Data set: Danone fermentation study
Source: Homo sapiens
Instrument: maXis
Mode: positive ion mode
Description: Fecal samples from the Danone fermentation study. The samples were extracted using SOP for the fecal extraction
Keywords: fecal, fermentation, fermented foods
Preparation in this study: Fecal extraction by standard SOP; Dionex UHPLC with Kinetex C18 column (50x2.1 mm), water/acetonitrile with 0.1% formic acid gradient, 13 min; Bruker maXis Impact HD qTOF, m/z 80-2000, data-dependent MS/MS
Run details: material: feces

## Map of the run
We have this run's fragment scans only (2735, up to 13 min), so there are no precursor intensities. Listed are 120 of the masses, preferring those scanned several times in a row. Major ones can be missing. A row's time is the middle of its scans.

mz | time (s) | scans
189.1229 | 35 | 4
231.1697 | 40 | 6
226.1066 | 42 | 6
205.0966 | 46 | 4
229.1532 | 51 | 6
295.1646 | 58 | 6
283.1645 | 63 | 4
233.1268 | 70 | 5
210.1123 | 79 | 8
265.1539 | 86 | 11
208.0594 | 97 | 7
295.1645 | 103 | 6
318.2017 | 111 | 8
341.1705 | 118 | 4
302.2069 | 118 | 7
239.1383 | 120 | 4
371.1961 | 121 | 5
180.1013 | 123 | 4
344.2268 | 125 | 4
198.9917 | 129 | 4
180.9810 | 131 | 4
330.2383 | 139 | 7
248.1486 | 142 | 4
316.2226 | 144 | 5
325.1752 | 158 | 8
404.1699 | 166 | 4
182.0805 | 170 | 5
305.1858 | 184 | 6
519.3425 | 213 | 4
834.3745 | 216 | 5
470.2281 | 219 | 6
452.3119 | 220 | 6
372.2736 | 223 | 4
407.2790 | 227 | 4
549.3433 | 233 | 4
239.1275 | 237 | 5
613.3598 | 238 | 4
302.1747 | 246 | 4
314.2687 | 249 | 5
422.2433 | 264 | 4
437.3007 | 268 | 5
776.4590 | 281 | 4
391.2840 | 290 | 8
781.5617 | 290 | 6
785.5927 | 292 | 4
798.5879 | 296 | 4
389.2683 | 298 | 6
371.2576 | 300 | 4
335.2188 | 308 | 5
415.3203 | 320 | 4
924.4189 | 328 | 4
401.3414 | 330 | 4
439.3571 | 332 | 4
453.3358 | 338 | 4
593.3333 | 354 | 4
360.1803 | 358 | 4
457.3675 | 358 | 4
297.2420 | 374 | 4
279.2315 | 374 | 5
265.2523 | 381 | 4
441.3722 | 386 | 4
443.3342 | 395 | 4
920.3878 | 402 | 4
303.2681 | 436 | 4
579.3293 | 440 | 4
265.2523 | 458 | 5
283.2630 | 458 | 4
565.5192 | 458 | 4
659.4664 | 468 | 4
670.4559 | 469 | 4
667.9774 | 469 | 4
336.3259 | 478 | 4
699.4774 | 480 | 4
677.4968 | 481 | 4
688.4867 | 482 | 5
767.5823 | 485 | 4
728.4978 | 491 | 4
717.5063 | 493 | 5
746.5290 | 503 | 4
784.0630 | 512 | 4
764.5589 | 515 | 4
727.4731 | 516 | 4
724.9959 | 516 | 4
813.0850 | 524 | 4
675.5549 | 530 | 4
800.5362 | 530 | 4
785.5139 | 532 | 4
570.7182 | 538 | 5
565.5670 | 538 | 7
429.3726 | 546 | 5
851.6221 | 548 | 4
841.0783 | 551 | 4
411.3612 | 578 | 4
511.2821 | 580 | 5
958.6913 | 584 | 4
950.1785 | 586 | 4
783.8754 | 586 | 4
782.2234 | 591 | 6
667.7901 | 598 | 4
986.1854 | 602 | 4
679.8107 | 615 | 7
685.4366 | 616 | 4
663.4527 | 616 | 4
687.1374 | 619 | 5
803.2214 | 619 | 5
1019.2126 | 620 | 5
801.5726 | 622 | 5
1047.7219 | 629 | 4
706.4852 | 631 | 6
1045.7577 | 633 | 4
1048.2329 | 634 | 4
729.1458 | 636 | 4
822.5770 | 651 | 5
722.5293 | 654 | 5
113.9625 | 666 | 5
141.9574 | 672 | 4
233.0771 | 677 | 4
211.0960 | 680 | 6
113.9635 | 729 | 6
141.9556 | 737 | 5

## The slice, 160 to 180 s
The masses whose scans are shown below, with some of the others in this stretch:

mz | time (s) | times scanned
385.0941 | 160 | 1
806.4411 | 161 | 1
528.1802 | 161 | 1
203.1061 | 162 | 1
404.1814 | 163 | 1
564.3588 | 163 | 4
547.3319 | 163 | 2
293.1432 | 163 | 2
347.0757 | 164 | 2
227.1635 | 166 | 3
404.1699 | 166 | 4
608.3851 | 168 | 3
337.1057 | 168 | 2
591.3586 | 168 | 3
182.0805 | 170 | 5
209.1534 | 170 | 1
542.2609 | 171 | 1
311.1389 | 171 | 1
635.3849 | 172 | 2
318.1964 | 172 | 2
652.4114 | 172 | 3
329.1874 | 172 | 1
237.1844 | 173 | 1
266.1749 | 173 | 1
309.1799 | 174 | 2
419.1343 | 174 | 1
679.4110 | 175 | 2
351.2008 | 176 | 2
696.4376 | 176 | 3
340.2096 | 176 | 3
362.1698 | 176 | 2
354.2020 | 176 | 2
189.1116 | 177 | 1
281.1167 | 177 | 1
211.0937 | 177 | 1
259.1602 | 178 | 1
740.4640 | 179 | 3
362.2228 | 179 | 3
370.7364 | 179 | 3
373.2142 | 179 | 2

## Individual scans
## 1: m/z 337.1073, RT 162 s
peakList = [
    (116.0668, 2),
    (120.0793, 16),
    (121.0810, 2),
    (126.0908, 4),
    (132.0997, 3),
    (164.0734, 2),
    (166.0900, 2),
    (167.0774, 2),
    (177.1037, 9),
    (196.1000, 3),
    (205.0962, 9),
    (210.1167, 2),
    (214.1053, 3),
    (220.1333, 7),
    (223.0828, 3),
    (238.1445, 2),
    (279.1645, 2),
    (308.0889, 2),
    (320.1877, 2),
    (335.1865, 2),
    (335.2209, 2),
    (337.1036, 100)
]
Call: By mass alone: 126.0908 C7H12NO+.

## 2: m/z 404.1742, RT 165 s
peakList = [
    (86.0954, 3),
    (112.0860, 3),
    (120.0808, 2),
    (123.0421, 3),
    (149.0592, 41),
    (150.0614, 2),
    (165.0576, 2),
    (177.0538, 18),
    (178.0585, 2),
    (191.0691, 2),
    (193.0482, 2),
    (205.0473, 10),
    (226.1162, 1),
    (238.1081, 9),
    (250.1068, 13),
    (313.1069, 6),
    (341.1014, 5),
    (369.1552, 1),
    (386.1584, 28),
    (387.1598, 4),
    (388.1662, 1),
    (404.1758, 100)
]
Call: By mass alone: 112.0860 C5H10N3+, 86.0954 C5H12N+.

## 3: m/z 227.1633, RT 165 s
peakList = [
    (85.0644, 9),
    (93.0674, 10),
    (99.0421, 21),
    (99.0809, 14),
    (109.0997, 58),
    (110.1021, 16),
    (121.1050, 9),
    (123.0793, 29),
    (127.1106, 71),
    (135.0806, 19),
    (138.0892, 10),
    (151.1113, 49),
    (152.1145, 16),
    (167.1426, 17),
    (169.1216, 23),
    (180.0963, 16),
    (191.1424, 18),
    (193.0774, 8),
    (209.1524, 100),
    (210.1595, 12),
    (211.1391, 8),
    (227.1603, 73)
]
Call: Neutral losses: H2O to 209.1524, 2 H2O to 191.1424, C2H4O2 to 167.1426. By mass alone: 169.1216 C10H17O2+, 167.1426 C11H19O+, 151.1113 C10H15O+, 85.0644 C5H9O+.

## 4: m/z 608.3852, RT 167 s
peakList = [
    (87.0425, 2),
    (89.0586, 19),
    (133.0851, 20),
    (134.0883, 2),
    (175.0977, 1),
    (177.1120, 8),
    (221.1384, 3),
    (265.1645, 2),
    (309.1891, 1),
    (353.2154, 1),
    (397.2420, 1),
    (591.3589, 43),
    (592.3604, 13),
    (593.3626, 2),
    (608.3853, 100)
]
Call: Composition C26H58NO14+; not identified further. This scan alone may not settle the call.

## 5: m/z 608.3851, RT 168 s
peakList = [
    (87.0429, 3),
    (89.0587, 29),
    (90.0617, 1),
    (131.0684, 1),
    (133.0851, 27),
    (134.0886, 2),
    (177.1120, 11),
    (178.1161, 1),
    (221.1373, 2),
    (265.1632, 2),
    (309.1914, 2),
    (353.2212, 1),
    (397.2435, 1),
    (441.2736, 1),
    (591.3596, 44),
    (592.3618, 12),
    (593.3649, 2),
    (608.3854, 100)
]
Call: Composition C26H58NO14+; not identified further. Likely class: Organooxygen compounds.

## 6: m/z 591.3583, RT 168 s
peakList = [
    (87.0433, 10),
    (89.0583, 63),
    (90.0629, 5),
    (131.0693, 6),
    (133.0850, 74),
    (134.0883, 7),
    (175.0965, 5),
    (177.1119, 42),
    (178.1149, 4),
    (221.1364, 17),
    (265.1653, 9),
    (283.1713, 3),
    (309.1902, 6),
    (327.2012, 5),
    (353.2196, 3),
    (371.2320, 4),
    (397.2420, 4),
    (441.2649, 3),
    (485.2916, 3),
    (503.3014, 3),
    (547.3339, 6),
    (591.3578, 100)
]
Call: HO-PEG13-OH, OCCOCCOCCOCCOCCOCCOCCOCCOCCOCCOCCOCCOCCO; C26H54O14, [M+H]+. No standard was run. Likely class: Organooxygen compounds.
Structure candidates for C26H54O14 [M+H]+, most likely first: HO-PEG13-OH, OCCOCCOCCOCCOCCOCCOCCOCCOCCOCCOCCOCCOCCO 93% | not listed 7%

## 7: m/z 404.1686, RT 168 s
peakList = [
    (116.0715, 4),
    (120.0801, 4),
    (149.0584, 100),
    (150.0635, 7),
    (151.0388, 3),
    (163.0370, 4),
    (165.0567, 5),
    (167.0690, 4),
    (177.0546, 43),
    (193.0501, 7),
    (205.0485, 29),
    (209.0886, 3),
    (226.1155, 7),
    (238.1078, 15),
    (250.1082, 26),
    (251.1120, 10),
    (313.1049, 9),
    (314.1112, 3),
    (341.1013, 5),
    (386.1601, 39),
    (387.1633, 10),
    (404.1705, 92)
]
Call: Ion formula probably C21H26NO7+. This scan alone may not settle the call.

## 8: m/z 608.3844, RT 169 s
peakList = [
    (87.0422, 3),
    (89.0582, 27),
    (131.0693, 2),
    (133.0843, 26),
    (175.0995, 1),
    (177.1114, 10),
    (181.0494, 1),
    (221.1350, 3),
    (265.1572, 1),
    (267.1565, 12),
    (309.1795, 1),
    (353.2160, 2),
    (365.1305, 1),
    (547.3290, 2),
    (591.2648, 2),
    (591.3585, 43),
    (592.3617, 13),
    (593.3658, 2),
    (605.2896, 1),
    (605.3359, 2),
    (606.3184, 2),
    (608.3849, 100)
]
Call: Comes out with scan 6, and together they fit one molecule, C26H54O14, as [M+H]+ there and [M+NH4]+ here. The ion is then C26H58NO14+.

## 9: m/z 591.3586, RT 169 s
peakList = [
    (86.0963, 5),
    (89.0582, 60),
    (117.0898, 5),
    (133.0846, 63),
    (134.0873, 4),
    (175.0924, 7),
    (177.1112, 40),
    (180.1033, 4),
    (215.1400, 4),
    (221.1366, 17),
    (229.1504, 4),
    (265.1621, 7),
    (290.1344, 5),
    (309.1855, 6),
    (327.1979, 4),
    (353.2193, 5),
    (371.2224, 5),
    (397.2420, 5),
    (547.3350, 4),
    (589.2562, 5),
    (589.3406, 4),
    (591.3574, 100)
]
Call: Likely HO-PEG13-OH, OCCOCCOCCOCCOCCOCCOCCOCCOCCOCCOCCOCCOCCO (C26H54O14, [M+H]+). Likely class: Organooxygen compounds. This scan alone may not settle the call.
Structure candidates for C26H54O14 [M+H]+, most likely first: HO-PEG13-OH, OCCOCCOCCOCCOCCOCCOCCOCCOCCOCCOCCOCCOCCO 79% | not listed 21%

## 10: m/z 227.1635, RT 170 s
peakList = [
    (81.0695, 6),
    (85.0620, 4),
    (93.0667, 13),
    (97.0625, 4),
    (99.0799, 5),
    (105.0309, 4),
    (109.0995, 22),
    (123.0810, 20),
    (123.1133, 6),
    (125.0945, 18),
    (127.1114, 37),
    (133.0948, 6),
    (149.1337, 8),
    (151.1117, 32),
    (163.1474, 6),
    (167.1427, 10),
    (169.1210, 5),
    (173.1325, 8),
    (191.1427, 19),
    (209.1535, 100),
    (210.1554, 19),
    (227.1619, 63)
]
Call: Ion C13H23O3+, likely [M+H]+ of C13H22O3; structure open.

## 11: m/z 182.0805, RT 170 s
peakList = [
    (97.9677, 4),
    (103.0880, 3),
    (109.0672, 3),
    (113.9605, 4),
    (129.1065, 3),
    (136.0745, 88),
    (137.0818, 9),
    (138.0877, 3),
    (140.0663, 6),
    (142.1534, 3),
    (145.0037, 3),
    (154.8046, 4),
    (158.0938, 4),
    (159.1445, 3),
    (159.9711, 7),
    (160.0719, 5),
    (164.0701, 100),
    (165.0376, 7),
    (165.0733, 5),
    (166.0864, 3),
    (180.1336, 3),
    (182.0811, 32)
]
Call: Ion C9H12NO3+, likely [M+H]+ of C9H11NO3; structure open.

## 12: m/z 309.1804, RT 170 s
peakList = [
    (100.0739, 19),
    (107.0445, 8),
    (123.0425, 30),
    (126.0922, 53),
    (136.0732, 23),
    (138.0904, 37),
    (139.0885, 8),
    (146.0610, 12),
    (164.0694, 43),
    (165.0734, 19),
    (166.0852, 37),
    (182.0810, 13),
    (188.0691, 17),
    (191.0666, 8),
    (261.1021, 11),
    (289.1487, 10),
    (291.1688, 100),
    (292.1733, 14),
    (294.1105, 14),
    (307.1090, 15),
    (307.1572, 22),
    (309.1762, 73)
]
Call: Neutral losses: H2O to 291.1688. By mass alone: 138.0904 C8H12NO+.

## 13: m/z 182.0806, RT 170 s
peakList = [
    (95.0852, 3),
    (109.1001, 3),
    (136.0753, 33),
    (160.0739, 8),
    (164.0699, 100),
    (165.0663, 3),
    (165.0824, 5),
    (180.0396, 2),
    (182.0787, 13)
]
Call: Ion C9H12NO3+, likely [M+H]+ of C9H11NO3; structure open. This scan alone may not settle the call.

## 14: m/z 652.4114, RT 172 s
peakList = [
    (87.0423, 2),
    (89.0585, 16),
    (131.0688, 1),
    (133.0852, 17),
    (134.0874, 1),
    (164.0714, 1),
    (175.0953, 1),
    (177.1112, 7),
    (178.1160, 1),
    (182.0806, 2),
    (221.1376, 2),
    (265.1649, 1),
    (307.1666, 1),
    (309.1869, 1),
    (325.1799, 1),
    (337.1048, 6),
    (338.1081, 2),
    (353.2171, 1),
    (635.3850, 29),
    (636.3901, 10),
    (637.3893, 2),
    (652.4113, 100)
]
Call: Likely HO-PEG14-OH, OCCOCCOCCOCCOCCOCCOCCOCCOCCOCCOCCOCCOCCOCCO (C28H58O15, [M+NH4]+).

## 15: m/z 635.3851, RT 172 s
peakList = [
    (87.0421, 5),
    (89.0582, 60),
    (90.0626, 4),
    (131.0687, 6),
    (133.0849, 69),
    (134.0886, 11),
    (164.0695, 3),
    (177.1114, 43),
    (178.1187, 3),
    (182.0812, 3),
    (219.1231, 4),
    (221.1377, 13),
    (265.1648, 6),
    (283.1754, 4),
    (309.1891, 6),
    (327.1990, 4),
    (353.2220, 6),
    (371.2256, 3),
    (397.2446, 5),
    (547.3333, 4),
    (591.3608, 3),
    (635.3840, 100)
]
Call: Comes out with scan 14, and together they fit one molecule, C28H58O15, as [M+NH4]+ there and [M+H]+ here. Likely HO-PEG14-OH, OCCOCCOCCOCCOCCOCCOCCOCCOCCOCCOCCOCCOCCOCCO (C28H58O15, [M+H]+). Likely class: Organooxygen compounds. This scan alone may not settle the call.
Structure candidates for C28H58O15 [M+H]+, most likely first: HO-PEG14-OH, OCCOCCOCCOCCOCCOCCOCCOCCOCCOCCOCCOCCOCCOCCO 78% | not listed 22%

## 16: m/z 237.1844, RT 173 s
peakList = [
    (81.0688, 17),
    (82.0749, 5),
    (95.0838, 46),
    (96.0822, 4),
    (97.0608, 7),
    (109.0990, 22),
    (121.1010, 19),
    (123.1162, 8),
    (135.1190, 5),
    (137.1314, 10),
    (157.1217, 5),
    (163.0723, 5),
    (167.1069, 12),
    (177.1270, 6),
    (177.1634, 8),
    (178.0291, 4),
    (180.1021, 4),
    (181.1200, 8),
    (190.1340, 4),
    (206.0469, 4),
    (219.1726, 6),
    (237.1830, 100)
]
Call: Composition C15H25O2+; not identified further.

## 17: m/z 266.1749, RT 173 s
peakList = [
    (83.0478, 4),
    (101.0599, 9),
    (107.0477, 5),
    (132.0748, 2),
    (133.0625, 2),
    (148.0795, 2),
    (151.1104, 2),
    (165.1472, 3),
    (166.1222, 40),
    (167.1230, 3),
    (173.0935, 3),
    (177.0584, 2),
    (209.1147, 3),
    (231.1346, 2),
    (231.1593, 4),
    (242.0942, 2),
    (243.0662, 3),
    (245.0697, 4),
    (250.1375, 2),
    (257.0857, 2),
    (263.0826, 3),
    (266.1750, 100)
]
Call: Ion C15H24NO3+, likely [M+H]+ of C15H23NO3; structure open.

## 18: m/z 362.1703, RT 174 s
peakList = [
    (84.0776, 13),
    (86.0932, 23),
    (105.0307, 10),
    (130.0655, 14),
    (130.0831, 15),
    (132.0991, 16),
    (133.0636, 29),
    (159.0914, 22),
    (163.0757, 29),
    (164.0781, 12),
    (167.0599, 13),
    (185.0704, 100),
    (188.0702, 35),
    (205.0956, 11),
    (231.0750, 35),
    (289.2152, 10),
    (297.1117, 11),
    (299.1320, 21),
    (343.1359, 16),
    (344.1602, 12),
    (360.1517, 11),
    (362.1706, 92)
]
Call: Ion C18H24N3O5+, likely [M+H]+ of C18H23N3O5; structure open.

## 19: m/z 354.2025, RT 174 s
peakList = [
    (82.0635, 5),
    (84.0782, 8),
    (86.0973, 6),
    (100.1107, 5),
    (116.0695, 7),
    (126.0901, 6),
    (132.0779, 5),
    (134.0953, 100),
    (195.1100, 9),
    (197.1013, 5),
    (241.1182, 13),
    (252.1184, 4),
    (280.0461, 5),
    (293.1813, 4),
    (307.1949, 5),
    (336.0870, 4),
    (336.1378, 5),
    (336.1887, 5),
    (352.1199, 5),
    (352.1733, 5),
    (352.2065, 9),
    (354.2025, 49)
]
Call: Candidate ion formulas, none certain: C17H28N3O5+ 0.26. By mass alone: 134.0953 C9H12N+, 116.0695 C5H10NO2+.

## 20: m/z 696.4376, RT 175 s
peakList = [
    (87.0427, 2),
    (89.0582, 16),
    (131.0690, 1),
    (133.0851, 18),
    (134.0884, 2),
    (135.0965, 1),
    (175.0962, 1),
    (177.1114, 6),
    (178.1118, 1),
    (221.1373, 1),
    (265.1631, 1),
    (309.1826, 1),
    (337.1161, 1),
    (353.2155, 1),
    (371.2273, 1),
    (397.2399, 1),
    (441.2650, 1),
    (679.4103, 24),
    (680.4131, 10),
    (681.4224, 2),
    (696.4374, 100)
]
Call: Likely HO-PEG15-OH, OCCOCCOCCOCCOCCOCCOCCOCCOCCOCCOCCOCCOCCOCCOCCO (C30H62O16, [M+NH4]+).

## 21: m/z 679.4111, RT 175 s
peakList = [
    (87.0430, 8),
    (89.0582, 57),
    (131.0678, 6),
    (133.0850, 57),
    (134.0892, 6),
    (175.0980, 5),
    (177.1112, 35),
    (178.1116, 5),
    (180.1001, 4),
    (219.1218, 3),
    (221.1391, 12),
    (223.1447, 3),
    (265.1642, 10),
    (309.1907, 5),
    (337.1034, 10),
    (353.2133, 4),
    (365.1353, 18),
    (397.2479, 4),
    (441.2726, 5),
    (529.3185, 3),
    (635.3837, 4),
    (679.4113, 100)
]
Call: Elutes with scan 20, and the two masses fit one molecule, C30H62O16, as [M+NH4]+ there and [M+H]+ here. Tentatively HO-PEG15-OH, OCCOCCOCCOCCOCCOCCOCCOCCOCCOCCOCCOCCOCCOCCOCCO (C30H62O16, [M+H]+). Likely class: Organooxygen compounds. This scan alone may not settle the call.
Structure candidates for C30H62O16 [M+H]+, most likely first: HO-PEG15-OH, OCCOCCOCCOCCOCCOCCOCCOCCOCCOCCOCCOCCOCCOCCOCCO 65% | not listed 35%

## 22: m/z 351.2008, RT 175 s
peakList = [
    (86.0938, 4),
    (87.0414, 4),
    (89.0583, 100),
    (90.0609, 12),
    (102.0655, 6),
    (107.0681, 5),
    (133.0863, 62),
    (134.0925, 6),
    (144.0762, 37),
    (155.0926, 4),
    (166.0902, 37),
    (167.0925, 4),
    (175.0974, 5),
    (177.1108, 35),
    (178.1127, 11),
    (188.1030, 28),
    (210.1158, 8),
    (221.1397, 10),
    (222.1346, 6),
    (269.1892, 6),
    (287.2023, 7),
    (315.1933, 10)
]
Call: By mass alone: 144.0762 C5H10N3O2+, 102.0655 C3H8N3O+.

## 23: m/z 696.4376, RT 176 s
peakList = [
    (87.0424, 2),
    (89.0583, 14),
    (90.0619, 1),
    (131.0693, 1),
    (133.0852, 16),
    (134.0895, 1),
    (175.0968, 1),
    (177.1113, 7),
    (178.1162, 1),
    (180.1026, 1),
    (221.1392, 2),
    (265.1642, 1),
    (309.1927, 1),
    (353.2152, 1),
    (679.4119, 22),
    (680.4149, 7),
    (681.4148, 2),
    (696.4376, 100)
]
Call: Composition C30H66NO16+; not identified further. Likely class: Organooxygen compounds. This scan alone may not settle the call.

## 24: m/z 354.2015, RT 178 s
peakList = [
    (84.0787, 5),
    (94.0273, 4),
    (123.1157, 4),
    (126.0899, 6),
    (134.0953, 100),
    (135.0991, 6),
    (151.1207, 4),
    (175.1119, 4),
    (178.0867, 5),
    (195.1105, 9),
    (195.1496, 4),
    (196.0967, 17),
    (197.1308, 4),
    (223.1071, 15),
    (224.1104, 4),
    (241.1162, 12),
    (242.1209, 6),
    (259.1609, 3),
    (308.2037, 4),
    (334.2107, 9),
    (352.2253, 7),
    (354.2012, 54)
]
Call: Candidate ion formulas, none certain: C17H28N3O5+ 0.56. If right, neutral C17H27N3O5, [M+H]+. By mass alone: 134.0953 C9H12N+.

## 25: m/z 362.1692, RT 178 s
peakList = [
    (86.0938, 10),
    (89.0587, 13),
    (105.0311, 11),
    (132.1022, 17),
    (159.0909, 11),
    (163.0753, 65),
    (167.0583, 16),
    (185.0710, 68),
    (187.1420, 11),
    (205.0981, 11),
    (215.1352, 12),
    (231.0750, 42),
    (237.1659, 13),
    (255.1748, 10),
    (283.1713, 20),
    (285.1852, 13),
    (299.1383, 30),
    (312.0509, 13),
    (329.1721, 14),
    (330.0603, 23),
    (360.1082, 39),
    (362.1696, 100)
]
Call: Ion formula probably C18H24N3O5+. This scan alone may not settle the call.

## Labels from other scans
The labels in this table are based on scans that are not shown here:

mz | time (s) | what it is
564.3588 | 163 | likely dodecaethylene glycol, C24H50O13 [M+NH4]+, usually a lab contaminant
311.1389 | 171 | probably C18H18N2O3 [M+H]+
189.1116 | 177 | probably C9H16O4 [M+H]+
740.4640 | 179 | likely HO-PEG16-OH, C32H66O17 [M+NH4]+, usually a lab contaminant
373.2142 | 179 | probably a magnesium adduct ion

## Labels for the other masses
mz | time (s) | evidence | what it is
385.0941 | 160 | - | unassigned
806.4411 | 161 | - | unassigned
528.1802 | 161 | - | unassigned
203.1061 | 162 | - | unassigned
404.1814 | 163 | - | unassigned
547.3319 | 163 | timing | probably [M+H]+ of the molecule that gives 564.3588 (likely dodecaethylene glycol), usually a lab contaminant
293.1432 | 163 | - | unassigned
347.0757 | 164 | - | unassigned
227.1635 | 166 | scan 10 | probably C13H22O3 [M+H]+
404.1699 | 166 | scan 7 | tentatively C21H26NO7+
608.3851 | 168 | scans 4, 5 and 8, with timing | probably [M+NH4]+ of the molecule that gives 591.3586 (HO-PEG13-OH), usually a lab contaminant
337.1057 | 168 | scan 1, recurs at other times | unassigned (perhaps background, or a peak's tail)
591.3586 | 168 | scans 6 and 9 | HO-PEG13-OH, C26H54O14 [M+H]+, usually a lab contaminant
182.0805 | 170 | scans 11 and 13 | probably C9H11NO3 [M+H]+
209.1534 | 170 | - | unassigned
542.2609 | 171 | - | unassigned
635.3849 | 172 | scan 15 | likely HO-PEG14-OH, C28H58O15 [M+H]+, usually a lab contaminant
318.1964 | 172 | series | likely a PEG-type polymer or detergent, in a series 44.026 Da apart in neutral mass
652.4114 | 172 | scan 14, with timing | probably [M+NH4]+ of the molecule that gives 635.3849 (likely HO-PEG14-OH), usually a lab contaminant
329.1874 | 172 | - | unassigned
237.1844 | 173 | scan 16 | probably C15H25O2+
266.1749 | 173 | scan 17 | probably C15H23NO3 [M+H]+
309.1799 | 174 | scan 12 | unassigned
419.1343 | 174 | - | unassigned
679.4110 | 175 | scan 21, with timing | probably [M+H]+ of the molecule that gives 696.4376 (likely HO-PEG15-OH), usually a lab contaminant
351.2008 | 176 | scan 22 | unassigned
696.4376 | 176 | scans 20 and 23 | likely HO-PEG15-OH, C30H62O16 [M+NH4]+, usually a lab contaminant
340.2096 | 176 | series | likely a PEG-type polymer or detergent, in a series 44.026 Da apart in neutral mass
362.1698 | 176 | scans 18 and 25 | probably C18H23N3O5 [M+H]+
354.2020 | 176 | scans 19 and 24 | unassigned
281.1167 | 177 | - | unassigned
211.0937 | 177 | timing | probably [M+Na]+ of the molecule that gives 189.1116 (C9H16O4)
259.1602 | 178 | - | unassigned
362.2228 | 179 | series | likely a PEG-type polymer or detergent, in a series 44.026 Da apart in neutral mass
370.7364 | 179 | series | likely a PEG-type polymer or detergent, in a series 44.026 Da apart in neutral mass

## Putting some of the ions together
- At 163 s, 2 masses probably come from one molecule, likely dodecaethylene glycol (C24H50O13), usually a lab contaminant: 564.3588 [M+NH4]+ and 547.3319 [M+H]+.
- At 168 s, 2 masses probably come from one molecule, HO-PEG13-OH (C26H54O14), usually a lab contaminant: 591.3586 [M+H]+ and 608.3851 [M+NH4]+.
- At 172 s, 2 masses probably come from one molecule, likely HO-PEG14-OH (C28H58O15), usually a lab contaminant: 635.3849 [M+H]+ and 652.4114 [M+NH4]+.
- At 176 s, 2 masses probably come from one molecule, likely HO-PEG15-OH (C30H62O16), usually a lab contaminant: 696.4376 [M+NH4]+ and 679.4110 [M+H]+.
- At 177 s, 2 masses probably come from one molecule, C9H16O4: 189.1116 [M+H]+ and 211.0937 [M+Na]+.